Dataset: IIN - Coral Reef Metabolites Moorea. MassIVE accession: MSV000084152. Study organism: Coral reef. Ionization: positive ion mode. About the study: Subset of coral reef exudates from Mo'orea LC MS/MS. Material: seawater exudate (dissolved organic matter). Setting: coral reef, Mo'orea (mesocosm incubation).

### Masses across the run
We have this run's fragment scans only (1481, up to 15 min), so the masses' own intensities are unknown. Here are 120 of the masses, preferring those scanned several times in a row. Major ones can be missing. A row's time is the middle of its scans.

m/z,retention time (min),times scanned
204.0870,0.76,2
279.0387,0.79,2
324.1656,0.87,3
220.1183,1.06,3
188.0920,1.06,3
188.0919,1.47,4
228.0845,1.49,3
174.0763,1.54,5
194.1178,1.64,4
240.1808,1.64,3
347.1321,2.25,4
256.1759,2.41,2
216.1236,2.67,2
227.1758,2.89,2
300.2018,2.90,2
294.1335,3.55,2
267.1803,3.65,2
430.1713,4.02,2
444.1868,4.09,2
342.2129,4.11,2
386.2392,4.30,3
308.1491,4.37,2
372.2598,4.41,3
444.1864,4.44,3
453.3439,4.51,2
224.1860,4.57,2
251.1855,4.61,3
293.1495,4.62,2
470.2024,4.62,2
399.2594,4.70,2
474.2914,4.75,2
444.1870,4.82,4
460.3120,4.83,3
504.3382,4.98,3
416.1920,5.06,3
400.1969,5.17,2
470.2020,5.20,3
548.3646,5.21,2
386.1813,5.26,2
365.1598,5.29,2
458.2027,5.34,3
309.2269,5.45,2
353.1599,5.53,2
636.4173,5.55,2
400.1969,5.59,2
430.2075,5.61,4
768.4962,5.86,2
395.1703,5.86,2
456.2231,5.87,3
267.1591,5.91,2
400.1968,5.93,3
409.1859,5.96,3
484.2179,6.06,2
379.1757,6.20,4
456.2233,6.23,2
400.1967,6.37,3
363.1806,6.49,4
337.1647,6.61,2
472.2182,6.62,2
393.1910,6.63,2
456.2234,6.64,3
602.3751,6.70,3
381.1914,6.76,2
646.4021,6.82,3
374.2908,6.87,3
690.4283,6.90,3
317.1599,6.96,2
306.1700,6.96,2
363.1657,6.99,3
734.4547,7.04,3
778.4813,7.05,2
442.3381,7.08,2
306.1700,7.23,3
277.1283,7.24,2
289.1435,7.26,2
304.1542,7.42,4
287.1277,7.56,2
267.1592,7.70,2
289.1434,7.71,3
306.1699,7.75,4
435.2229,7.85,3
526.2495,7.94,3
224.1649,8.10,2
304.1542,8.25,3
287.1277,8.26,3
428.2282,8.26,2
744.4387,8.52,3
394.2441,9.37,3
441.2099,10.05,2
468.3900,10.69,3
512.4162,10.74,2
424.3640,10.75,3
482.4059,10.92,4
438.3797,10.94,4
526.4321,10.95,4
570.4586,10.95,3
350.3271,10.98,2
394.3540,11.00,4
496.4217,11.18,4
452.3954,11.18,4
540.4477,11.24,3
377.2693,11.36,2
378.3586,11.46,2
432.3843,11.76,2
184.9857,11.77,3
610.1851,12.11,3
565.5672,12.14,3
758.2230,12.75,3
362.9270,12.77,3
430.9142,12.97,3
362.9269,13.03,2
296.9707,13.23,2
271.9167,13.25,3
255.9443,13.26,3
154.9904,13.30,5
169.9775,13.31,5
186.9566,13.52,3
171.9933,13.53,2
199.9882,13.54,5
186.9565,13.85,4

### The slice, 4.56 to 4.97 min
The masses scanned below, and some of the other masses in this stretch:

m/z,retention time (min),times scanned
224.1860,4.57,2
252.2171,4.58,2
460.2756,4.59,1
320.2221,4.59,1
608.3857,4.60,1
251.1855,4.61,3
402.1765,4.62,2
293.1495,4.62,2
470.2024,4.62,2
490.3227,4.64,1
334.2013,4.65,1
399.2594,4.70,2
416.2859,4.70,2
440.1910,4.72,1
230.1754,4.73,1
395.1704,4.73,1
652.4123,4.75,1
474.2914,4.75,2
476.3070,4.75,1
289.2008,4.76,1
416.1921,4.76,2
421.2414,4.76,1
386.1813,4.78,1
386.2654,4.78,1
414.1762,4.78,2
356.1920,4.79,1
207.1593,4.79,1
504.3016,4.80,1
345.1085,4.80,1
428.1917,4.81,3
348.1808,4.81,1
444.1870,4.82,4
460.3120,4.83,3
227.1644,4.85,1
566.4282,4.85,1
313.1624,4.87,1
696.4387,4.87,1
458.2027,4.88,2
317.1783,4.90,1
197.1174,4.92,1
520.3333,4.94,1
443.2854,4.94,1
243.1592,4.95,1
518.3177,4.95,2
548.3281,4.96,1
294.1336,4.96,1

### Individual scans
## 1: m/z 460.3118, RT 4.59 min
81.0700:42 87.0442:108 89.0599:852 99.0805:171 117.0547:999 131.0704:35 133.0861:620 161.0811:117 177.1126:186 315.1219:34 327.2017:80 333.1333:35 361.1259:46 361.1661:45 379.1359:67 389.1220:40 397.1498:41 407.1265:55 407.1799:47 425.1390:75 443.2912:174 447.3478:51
C20H46NO10+; most likely C20H42O10 as [M+NH4]+. No structure assigned.
Assigned peaks: 327.2017 = C14H31O8+; 177.1126 = C8H17O4+; 161.0811 = C7H13O4+; 133.0861 = C6H13O3+; 117.0547 = C5H9O3+; 99.0805 = C6H11O+; 89.0599 = C4H9O2+; 87.0442 = C4H7O2+; 81.0700 = C6H9+

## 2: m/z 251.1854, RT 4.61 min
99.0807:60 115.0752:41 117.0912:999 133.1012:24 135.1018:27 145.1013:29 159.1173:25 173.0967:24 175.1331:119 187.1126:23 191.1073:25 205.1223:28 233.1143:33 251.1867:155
C12H27O5+; most likely C12H26O5 as [M+H]+. No structure assigned.
Assigned peaks: 251.1867 = precursor; 175.1331 = C9H19O3+ (C3H8O2 lost); 117.0912 = C6H13O2+; 115.0752 = C6H11O2+; 99.0807 = C6H11O+
Possible structures for C12H26O5 [M+H]+ (probability): 29% CC(O)COCC(C)OC(C)COCC(C)O; 18% Tetrapropylene glycol, CC(O)COC(C)COC(C)COC(C)CO; 17% CC(O)COC(C)COCC(C)OCC(C)O; 9% 1-[2-[2-(2-hydroxypropoxy)propoxy]propoxy]propan-2-ol, CC(O)COCC(C)OCC(C)OCC(C)O; 9% 3-[3-[3-(3-hydroxypropoxy)propoxy]propoxy]propan-1-ol, OCCCOCCCOCCCOCCCO; 18% something else

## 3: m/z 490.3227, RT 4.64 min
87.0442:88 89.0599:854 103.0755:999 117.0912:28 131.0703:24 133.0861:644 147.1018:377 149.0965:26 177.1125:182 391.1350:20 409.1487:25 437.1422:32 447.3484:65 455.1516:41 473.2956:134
[M+NH4]+ of C21H44O11, probably COCCOCCOCCOCCOCCOCCOCCOCCOCCOCCO.
Assigned peaks: 473.2956 = C21H45O11+ (NH3 lost); 177.1125 = C8H17O4+; 147.1018 = C7H15O3+ from *CCOCCOCCOC; 133.0861 = C6H13O3+; 103.0755 = C5H11O2+ from *CCOCCOC; 89.0599 = C4H9O2+; 87.0442 = C4H7O2+
Possible structures for C21H44O11 [M+NH4]+ (probability): 75% COCCOCCOCCOCCOCCOCCOCCOCCOCCOCCO; 25% something else

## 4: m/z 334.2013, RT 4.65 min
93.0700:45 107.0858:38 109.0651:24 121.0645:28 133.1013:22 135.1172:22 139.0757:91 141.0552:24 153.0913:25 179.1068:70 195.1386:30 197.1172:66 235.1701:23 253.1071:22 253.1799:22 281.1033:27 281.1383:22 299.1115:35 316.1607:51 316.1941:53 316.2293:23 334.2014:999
The ion is C19H28NO4+.
Assigned peaks: 334.2014 = precursor; 253.1799 = C15H25O3+ (C4H3NO lost); 235.1701 = C15H23O2+ (C4H5NO2 lost); 197.1172 = C11H17O3+; 195.1386 = C12H19O2+; 179.1068 = C11H15O2+; 153.0913 = C9H13O2+; 141.0552 = C7H9O3+; 139.0757 = C8H11O2+; 135.1172 = C10H15+; 133.1013 = C10H13+; 121.0645 = C8H9O+; 109.0651 = C7H9O+; 107.0858 = C8H11+; 93.0700 = C7H9+

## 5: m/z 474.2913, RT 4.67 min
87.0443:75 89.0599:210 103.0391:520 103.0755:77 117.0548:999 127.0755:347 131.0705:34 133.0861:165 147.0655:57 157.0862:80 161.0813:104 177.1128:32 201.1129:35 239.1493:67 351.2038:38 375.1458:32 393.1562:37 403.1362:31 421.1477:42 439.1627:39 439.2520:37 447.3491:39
C20H44NO11+; most likely C20H40O11 as [M+NH4]+. No structure assigned.
Assigned peaks: 239.1493 = C10H23O6+; 161.0813 = C7H13O4+; 157.0862 = C8H13O3+; 147.0655 = C6H11O4+; 133.0861 = C6H13O3+; 127.0755 = C7H11O2+; 117.0548 = C5H9O3+; 103.0755 = C5H11O2+; 103.0391 = C4H7O3+; 89.0599 = C4H9O2+; 87.0443 = C4H7O2+

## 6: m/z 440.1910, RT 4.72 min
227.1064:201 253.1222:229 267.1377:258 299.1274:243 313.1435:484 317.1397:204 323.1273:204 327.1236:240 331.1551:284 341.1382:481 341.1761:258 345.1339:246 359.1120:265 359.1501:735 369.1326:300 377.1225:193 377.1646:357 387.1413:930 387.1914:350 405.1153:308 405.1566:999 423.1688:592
C21H30NO9+; most likely C21H26O9 as [M+NH4]+. No structure assigned.
Assigned peaks: 405.1566 = C21H25O8+ (H2O + NH3 lost); 377.1225 = C19H21O8+; 369.1326 = C21H21O6+; 359.1501 = C20H23O6+; 359.1120 = C19H19O7+; 345.1339 = C19H21O6+; 341.1382 = C20H21O5+; 331.1551 = C19H23O5+; 327.1236 = C19H19O5+; 323.1273 = C20H19O4+; 317.1397 = C18H21O5+; 313.1435 = C19H21O4+; 299.1274 = C18H19O4+; 267.1377 = C18H19O2+; 227.1064 = C15H15O2+

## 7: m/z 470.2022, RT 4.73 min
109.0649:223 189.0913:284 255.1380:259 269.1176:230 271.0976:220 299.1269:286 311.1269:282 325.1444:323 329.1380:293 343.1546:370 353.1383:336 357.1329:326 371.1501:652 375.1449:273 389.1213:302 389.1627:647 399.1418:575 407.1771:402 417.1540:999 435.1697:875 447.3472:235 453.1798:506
C22H32NO10+; most likely C22H28O10 as [M+NH4]+. No structure assigned.
Assigned peaks: 417.1540 = C22H25O8+ (2 H2O + NH3 lost); 375.1449 = C20H23O7+; 371.1501 = C21H23O6+; 357.1329 = C20H21O6+; 353.1383 = C21H21O5+; 343.1546 = C20H23O5+; 329.1380 = C19H21O5+; 325.1444 = C20H21O4+; 311.1269 = C19H19O4+; 255.1380 = C17H19O2+; 189.0913 = C12H13O2+; 109.0649 = C7H9O+

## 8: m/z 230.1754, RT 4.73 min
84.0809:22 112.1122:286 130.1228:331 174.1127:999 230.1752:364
[M+H]+ of C12H23NO3, probably Icaridin, CCC(C)OC(=O)N1CCCCC1CCO.
Assigned peaks: 230.1752 = precursor; 174.1127 = C8H16NO3+ from *OC(=O)N1CCCCC1CCO; 130.1228 = C7H16NO+ from *N1CCCCC1CCO; 112.1122 = C7H14N+
Possible structures for C12H23NO3 [M+H]+ (probability): 81% Icaridin, CCC(C)OC(=O)N1CCCCC1CCO; 19% something else

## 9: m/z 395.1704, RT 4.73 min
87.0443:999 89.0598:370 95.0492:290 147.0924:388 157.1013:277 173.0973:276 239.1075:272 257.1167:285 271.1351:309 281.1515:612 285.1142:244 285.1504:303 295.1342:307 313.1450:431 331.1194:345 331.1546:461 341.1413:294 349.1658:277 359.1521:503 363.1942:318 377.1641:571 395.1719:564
C20H27O8+; most likely C20H26O8 as [M+H]+. No structure assigned.
Assigned peaks: 395.1719 = precursor; 349.1658 = C19H25O6+ (CH2O2 lost); 331.1546 = C19H23O5+ (CH2O2 + H2O lost); 331.1194 = C18H19O6+; 313.1450 = C19H21O4+; 295.1342 = C19H19O3+; 257.1167 = C16H17O3+; 173.0973 = C12H13O+; 157.1013 = C12H13+; 95.0492 = C6H7O+; 89.0598 = C4H9O2+; 87.0443 = C4H7O2+

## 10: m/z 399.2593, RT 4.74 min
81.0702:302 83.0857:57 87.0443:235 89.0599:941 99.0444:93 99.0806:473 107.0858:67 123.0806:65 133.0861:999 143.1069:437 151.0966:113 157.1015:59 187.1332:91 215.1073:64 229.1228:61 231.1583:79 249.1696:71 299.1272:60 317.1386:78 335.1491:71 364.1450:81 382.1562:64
C18H39O9+; most likely C18H38O9 as [M+H]+. No structure assigned.
Assigned peaks: 249.1696 = C12H25O5+; 215.1073 = C14H15O2+; 187.1332 = C10H19O3+; 157.1015 = C12H13+; 151.0966 = C6H15O4+; 143.1069 = C8H15O2+; 133.0861 = C6H13O3+; 123.0806 = C8H11O+; 107.0858 = C8H11+; 99.0806 = C6H11O+; 99.0444 = C5H7O2+; 89.0599 = C4H9O2+; 87.0443 = C4H7O2+; 83.0857 = C6H11+; 81.0702 = C6H9+

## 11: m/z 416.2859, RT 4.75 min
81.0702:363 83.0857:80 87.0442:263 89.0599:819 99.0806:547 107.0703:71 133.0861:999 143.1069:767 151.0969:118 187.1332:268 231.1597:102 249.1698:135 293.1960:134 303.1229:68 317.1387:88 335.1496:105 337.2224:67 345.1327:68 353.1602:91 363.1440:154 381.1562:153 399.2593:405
Elutes with scan 10, and together they fit one molecule, C18H38O9, as [M+H]+ there and [M+NH4]+ here. So this ion is probably C18H42NO9+.
Assigned peaks: 399.2593 = C18H39O9+ (NH3 lost); 337.2224 = C16H33O7+; 187.1332 = C10H19O3+; 151.0969 = C6H15O4+; 143.1069 = C8H15O2+; 133.0861 = C6H13O3+; 107.0703 = C4H11O3+; 99.0806 = C6H11O+; 89.0599 = C4H9O2+; 87.0442 = C4H7O2+; 83.0857 = C6H11+; 81.0702 = C6H9+

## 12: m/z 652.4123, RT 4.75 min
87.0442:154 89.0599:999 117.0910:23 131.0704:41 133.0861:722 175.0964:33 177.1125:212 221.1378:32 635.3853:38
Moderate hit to HO-PEG14-OH, O(CCO)CCOCCOCCOCCOCCOCCOCCOCCOCCOCCOCCOCCOCCO; C28H58O15 as [M+NH4]+. The formula is firmer than the structure.
Assigned peaks: 635.3853 = C28H59O15+ (NH3 lost); 221.1378 = C10H21O5+; 177.1125 = C8H17O4+; 175.0964 = C8H15O4+; 133.0861 = C6H13O3+; 131.0704 = C6H11O3+; 117.0910 = C6H13O2+; 89.0599 = C4H9O2+; 87.0442 = C4H7O2+

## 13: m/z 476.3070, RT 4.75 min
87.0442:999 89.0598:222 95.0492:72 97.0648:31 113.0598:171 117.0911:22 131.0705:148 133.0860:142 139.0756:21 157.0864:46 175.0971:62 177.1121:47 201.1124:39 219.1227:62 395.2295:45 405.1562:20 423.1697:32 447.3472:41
[M+NH4]+ of C20H42O11, probably decaethylene glycol, OCCOCCOCCOCCOCCOCCOCCOCCOCCOCCO.
Assigned peaks: 395.2295 = C18H35O9+; 219.1227 = C10H19O5+; 177.1121 = C8H17O4+ from *CCOCCOCCOCCO; 175.0971 = C8H15O4+; 157.0864 = C8H13O3+; 133.0860 = C6H13O3+ from *CCOCCOCCO; 131.0705 = C6H11O3+; 113.0598 = C6H9O2+; 95.0492 = C6H7O+; 89.0598 = C4H9O2+ from *CCOCCO; 87.0442 = C4H7O2+
Possible structures for C20H42O11 [M+NH4]+ (probability): 73% decaethylene glycol, OCCOCCOCCOCCOCCOCCOCCOCCOCCOCCO; 3% COC(COCCOCCOCCOCCOCCOCCOCCOCCO)OC; 24% something else

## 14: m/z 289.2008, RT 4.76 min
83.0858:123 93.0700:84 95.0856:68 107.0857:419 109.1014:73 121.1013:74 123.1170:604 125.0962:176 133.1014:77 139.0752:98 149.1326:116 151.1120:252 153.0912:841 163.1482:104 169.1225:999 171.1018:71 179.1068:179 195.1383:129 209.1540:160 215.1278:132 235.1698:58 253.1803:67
C15H29O5+; most likely C15H28O5 as [M+H]+. No structure assigned.
Assigned peaks: 253.1803 = C15H25O3+ (2 H2O lost); 235.1698 = C15H23O2+ (3 H2O lost); 215.1278 = C11H19O4+ (C4H10O lost); 209.1540 = C13H21O2+; 195.1383 = C12H19O2+; 171.1018 = C9H15O3+; 169.1225 = C10H17O2+; 163.1482 = C12H19+; 153.0912 = C9H13O2+; 151.1120 = C10H15O+; 149.1326 = C11H17+; 139.0752 = C8H11O2+; 133.1014 = C10H13+; 125.0962 = C8H13O+; 123.1170 = C9H15+; 121.1013 = C9H13+; 109.1014 = C8H13+; 107.0857 = C8H11+; 95.0856 = C7H11+; 93.0700 = C7H9+; 83.0858 = C6H11+

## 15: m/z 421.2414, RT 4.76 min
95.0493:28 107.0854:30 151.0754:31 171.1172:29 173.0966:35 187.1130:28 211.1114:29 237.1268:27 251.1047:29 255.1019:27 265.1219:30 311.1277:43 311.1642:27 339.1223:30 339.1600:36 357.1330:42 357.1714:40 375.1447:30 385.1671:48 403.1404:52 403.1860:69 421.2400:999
Appears at about the same time as scan 10, and the two masses fit one molecule, C18H38O9, as [M+H]+ there and [M+Na]+ here. So this ion is probably C18H38NaO9+.

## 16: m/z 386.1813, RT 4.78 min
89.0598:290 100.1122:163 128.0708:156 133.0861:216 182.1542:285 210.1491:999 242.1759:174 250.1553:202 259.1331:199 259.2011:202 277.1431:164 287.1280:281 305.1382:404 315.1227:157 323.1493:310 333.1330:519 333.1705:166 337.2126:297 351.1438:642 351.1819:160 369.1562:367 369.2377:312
The ion is C18H28NO8+.
Assigned peaks: 369.1562 = C18H25O8+ (NH3 lost); 351.1438 = C18H23O7+ (H2O + NH3 lost); 333.1330 = C18H21O6+ (2 H2O + NH3 lost); 323.1493 = C17H23O6+ (CH5NO2 lost); 315.1227 = C18H19O5+; 305.1382 = C17H21O5+; 287.1280 = C17H19O4+; 277.1431 = C16H21O4+; 259.1331 = C16H19O3+; 242.1759 = C13H24NO3+; 210.1491 = C12H20NO2+; 182.1542 = C11H20NO+; 133.0861 = C6H13O3+; 89.0598 = C4H9O2+

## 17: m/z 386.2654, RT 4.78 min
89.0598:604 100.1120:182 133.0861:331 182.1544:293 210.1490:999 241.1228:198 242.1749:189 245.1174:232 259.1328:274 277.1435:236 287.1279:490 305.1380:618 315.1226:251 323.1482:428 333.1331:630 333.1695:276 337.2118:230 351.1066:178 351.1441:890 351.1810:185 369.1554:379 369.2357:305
Tentative composition C19H36N3O5+. A better scan would help confirm this. Much of the strong signal is not assigned to this ion.

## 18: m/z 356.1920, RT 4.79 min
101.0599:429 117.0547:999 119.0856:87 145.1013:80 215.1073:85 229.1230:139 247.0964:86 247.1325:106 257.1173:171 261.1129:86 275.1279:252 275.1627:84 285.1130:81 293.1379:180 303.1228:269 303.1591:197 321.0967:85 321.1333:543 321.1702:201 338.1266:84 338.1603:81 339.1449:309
Tentatively COC(=O)COCCOCCOCCOCCOCC(=O)OC or a related isomer (C14H26O9, [M+NH4]+). Much of the strong signal is not assigned to this ion.

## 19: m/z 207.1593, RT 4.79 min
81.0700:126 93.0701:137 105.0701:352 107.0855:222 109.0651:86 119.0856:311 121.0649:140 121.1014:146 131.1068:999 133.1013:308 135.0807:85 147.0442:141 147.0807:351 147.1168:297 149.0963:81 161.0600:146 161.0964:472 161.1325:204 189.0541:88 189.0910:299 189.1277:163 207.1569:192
The ion is C10H23O4+. May be an in-source fragment.

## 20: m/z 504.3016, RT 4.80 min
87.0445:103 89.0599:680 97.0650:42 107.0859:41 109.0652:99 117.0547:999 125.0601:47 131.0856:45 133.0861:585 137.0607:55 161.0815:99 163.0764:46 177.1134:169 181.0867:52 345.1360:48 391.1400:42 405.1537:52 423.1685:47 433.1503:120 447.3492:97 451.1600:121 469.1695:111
Tentatively COC(=O)COCCOCCOCCOCCOCCOCCOCCOCCOCCO or a related isomer (C21H42O12, [M+NH4]+). Likely class: Carboxylic acids and derivatives.
Assigned peaks: 181.0867 = C10H13O3+; 163.0764 = C10H11O2+; 161.0815 = C7H13O4+; 137.0607 = C8H9O2+; 133.0861 = C6H13O3+; 131.0856 = C10H11+; 125.0601 = C7H9O2+; 117.0547 = C5H9O3+; 109.0652 = C7H9O+; 107.0859 = C8H11+; 97.0650 = C6H9O+; 89.0599 = C4H9O2+; 87.0445 = C4H7O2+
Possible structures for C21H42O12 [M+NH4]+ (probability): 30% COC(=O)COCCOCCOCCOCCOCCOCCOCCOCCOCCO; 70% something else

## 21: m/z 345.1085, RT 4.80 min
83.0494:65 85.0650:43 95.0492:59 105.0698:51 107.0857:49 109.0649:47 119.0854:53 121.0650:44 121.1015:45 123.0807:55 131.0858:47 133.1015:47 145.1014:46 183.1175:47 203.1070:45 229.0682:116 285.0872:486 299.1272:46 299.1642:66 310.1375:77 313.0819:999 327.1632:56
C17H17N2O6+; most likely C17H16N2O6 as [M+H]+. No structure assigned.
Assigned peaks: 313.0819 = C16H13N2O5+ (CH4O lost); 285.0872 = C15H13N2O4+ (C2H4O2 lost); 203.1070 = C13H15O2+; 183.1175 = C14H15+; 145.1014 = C11H13+; 133.1015 = C10H13+; 131.0858 = C10H11+; 123.0807 = C8H11O+; 121.1015 = C9H13+; 121.0650 = C8H9O+; 119.0854 = C9H11+; 109.0649 = C7H9O+; 107.0857 = C8H11+; 105.0698 = C8H9+; 95.0492 = C6H7O+; 85.0650 = C5H9O+; 83.0494 = C5H7O+

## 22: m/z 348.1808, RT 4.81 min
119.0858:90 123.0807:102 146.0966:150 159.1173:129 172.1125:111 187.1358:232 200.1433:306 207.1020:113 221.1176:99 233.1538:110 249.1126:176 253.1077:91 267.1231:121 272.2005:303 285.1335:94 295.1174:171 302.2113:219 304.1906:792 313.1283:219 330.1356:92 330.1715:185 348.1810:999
Tentative composition C19H26NO5+. A better scan would help confirm this.
Assigned peaks: 348.1810 = precursor; 330.1715 = C19H24NO4+ (H2O lost); 304.1906 = C18H26NO3+ (CO2 lost); 267.1231 = C14H19O5+ (C5H7N lost); 253.1077 = C13H17O5+ (C6H9N lost); 249.1126 = C14H17O4+ (C5H9NO lost); 233.1538 = C15H21O2+; 221.1176 = C13H17O3+; 207.1020 = C12H15O3+; 200.1433 = C14H18N+; 187.1358 = C13H17N+•; 172.1125 = C12H14N+; 159.1173 = C12H15+; 146.0966 = C10H12N+; 123.0807 = C8H11O+; 119.0858 = C9H11+

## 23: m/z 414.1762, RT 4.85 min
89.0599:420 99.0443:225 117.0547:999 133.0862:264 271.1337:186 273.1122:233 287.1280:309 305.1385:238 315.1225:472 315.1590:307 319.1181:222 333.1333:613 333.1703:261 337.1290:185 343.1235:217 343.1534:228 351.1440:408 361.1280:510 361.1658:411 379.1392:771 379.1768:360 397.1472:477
C19H28NO9+; most likely C19H24O9 as [M+NH4]+. No structure assigned.
Assigned peaks: 379.1392 = C19H23O8+ (H2O + NH3 lost); 361.1280 = C19H21O7+ (2 H2O + NH3 lost); 351.1440 = C18H23O7+ (CH5NO2 lost); 337.1290 = C17H21O7+ (C2H7NO2 lost); 333.1333 = C18H21O6+; 319.1181 = C17H19O6+; 315.1225 = C18H19O5+; 305.1385 = C17H21O5+; 287.1280 = C17H19O4+; 273.1122 = C16H17O4+; 271.1337 = C17H19O3+; 133.0862 = C6H13O3+; 117.0547 = C5H9O3+; 99.0443 = C5H7O2+; 89.0599 = C4H9O2+

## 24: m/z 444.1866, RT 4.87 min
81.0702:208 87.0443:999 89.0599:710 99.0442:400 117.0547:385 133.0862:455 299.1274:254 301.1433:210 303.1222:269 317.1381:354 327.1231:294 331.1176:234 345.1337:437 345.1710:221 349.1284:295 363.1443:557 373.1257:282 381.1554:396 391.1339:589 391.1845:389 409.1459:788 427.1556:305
The ion is C20H30NO10+.
Assigned peaks: 391.1845 = C17H29NO9+•; 381.1554 = C19H25O8+ (CH5NO2 lost); 363.1443 = C19H23O7+; 349.1284 = C18H21O7+; 345.1337 = C19H21O6+; 331.1176 = C18H19O6+; 327.1231 = C19H19O5+; 317.1381 = C18H21O5+; 303.1222 = C17H19O5+; 301.1433 = C18H21O4+; 299.1274 = C18H19O4+; 133.0862 = C6H13O3+; 117.0547 = C5H9O3+; 99.0442 = C5H7O2+; 89.0599 = C4H9O2+; 87.0443 = C4H7O2+; 81.0702 = C6H9+

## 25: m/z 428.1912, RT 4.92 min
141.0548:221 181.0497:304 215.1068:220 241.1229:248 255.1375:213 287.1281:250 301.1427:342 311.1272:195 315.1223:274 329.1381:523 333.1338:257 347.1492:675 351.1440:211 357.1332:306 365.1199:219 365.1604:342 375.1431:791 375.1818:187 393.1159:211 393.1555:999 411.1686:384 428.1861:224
C20H30NO9+; most likely C20H26O9 as [M+NH4]+. No structure assigned.
Assigned peaks: 393.1555 = C20H25O8+ (H2O + NH3 lost); 375.1431 = C20H23O7+ (2 H2O + NH3 lost); 365.1604 = C19H25O7+ (CH5NO2 lost); 357.1332 = C20H21O6+; 351.1440 = C18H23O7+ (C2H7NO2 lost); 347.1492 = C19H23O6+; 333.1338 = C18H21O6+; 329.1381 = C19H21O5+; 315.1223 = C18H19O5+; 311.1272 = C19H19O4+; 301.1427 = C18H21O4+; 287.1281 = C17H19O4+; 255.1375 = C17H19O2+; 215.1068 = C14H15O2+; 181.0497 = C9H9O4+; 141.0548 = C7H9O3+

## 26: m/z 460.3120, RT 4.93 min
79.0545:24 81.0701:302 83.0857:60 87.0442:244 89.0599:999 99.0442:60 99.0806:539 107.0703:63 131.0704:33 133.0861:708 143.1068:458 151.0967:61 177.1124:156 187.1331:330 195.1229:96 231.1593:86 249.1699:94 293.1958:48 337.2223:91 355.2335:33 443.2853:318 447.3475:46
C20H46NO10+; most likely C20H42O10 as [M+NH4]+. No structure assigned.
Assigned peaks: 443.2853 = C20H43O10+ (NH3 lost); 249.1699 = C12H25O5+; 231.1593 = C12H23O4+; 195.1229 = C8H19O5+; 187.1331 = C10H19O3+; 177.1124 = C8H17O4+; 151.0967 = C6H15O4+; 143.1068 = C8H15O2+; 133.0861 = C6H13O3+; 107.0703 = C4H11O3+; 99.0806 = C6H11O+; 99.0442 = C5H7O2+; 89.0599 = C4H9O2+; 87.0442 = C4H7O2+; 83.0857 = C6H11+; 81.0701 = C6H9+

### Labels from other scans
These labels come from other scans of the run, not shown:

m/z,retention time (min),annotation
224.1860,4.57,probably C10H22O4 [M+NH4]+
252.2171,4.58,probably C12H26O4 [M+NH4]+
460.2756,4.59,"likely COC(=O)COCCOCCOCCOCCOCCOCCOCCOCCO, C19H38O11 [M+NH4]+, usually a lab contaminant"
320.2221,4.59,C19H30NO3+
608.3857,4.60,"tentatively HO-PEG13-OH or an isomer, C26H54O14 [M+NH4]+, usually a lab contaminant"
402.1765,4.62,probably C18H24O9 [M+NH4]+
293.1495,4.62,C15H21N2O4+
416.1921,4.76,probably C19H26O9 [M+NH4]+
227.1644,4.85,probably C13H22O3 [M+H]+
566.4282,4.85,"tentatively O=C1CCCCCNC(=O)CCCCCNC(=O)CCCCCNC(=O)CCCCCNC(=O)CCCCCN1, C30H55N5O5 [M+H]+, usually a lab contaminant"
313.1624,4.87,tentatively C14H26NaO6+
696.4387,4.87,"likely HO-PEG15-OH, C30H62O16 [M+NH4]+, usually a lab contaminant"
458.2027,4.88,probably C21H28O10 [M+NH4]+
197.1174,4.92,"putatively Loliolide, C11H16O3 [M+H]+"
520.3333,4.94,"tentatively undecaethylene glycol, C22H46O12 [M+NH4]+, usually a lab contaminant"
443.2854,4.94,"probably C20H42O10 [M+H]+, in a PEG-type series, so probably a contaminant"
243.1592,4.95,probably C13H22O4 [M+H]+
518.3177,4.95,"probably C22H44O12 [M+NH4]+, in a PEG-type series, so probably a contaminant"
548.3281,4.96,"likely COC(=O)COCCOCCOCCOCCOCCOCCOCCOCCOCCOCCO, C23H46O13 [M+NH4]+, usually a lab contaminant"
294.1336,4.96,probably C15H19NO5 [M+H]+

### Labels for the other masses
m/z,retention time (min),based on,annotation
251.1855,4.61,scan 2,probably C12H26O5 [M+H]+
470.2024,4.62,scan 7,probably C22H28O10 [M+NH4]+
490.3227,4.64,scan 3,"likely COCCOCCOCCOCCOCCOCCOCCOCCOCCOCCO, C21H44O11 [M+NH4]+, usually a lab contaminant"
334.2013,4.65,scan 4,C19H28NO4+
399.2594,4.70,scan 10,"probably C18H38O9 [M+H]+, in a PEG-type series, so probably a contaminant"
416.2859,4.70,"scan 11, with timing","probably [M+NH4]+ of the molecule that gives 399.2594 (C18H38O9), in a PEG-type series, so probably a contaminant"
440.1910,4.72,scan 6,probably C21H26O9 [M+NH4]+
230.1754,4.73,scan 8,"likely Icaridin, C12H23NO3 [M+H]+"
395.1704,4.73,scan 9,probably C20H26O8 [M+H]+
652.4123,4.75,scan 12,"tentatively HO-PEG14-OH or an isomer, C28H58O15 [M+NH4]+, usually a lab contaminant"
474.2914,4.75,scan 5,"probably C20H40O11 [M+NH4]+, in a PEG-type series, so probably a contaminant"
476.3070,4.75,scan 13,"likely decaethylene glycol, C20H42O11 [M+NH4]+, usually a lab contaminant"
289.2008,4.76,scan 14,probably C15H28O5 [M+H]+
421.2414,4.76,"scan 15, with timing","probably [M+Na]+ of the molecule that gives 399.2594 (C18H38O9), in a PEG-type series, so probably a contaminant"
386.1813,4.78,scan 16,C18H28NO8+
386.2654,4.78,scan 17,tentatively C19H36N3O5+ (the spectrum may be mixed)
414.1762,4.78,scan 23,probably C19H24O9 [M+NH4]+
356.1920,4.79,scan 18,"tentatively COC(=O)COCCOCCOCCOCCOCC(=O)OC or an isomer, C14H26O9 [M+NH4]+ (the spectrum may be mixed), usually a lab contaminant"
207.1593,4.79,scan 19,probably C10H23O4+
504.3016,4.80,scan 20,"tentatively COC(=O)COCCOCCOCCOCCOCCOCCOCCOCCOCCO or an isomer, C21H42O12 [M+NH4]+, usually a lab contaminant"
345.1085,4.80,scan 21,probably C17H16N2O6 [M+H]+
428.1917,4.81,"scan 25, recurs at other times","probably C20H26O9 [M+NH4]+ (perhaps background, or a peak's tail)"
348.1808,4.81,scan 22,tentatively C19H26NO5+
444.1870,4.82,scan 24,C20H30NO10+
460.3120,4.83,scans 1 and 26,"probably C20H42O10 [M+NH4]+, in a PEG-type series, so probably a contaminant"
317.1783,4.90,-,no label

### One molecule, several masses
- At 4.70 min, 3 masses probably come from one molecule, C18H38O9, in a PEG-type series, so probably a contaminant: 399.2594 [M+H]+, 421.2414 [M+Na]+ and 416.2859 [M+NH4]+.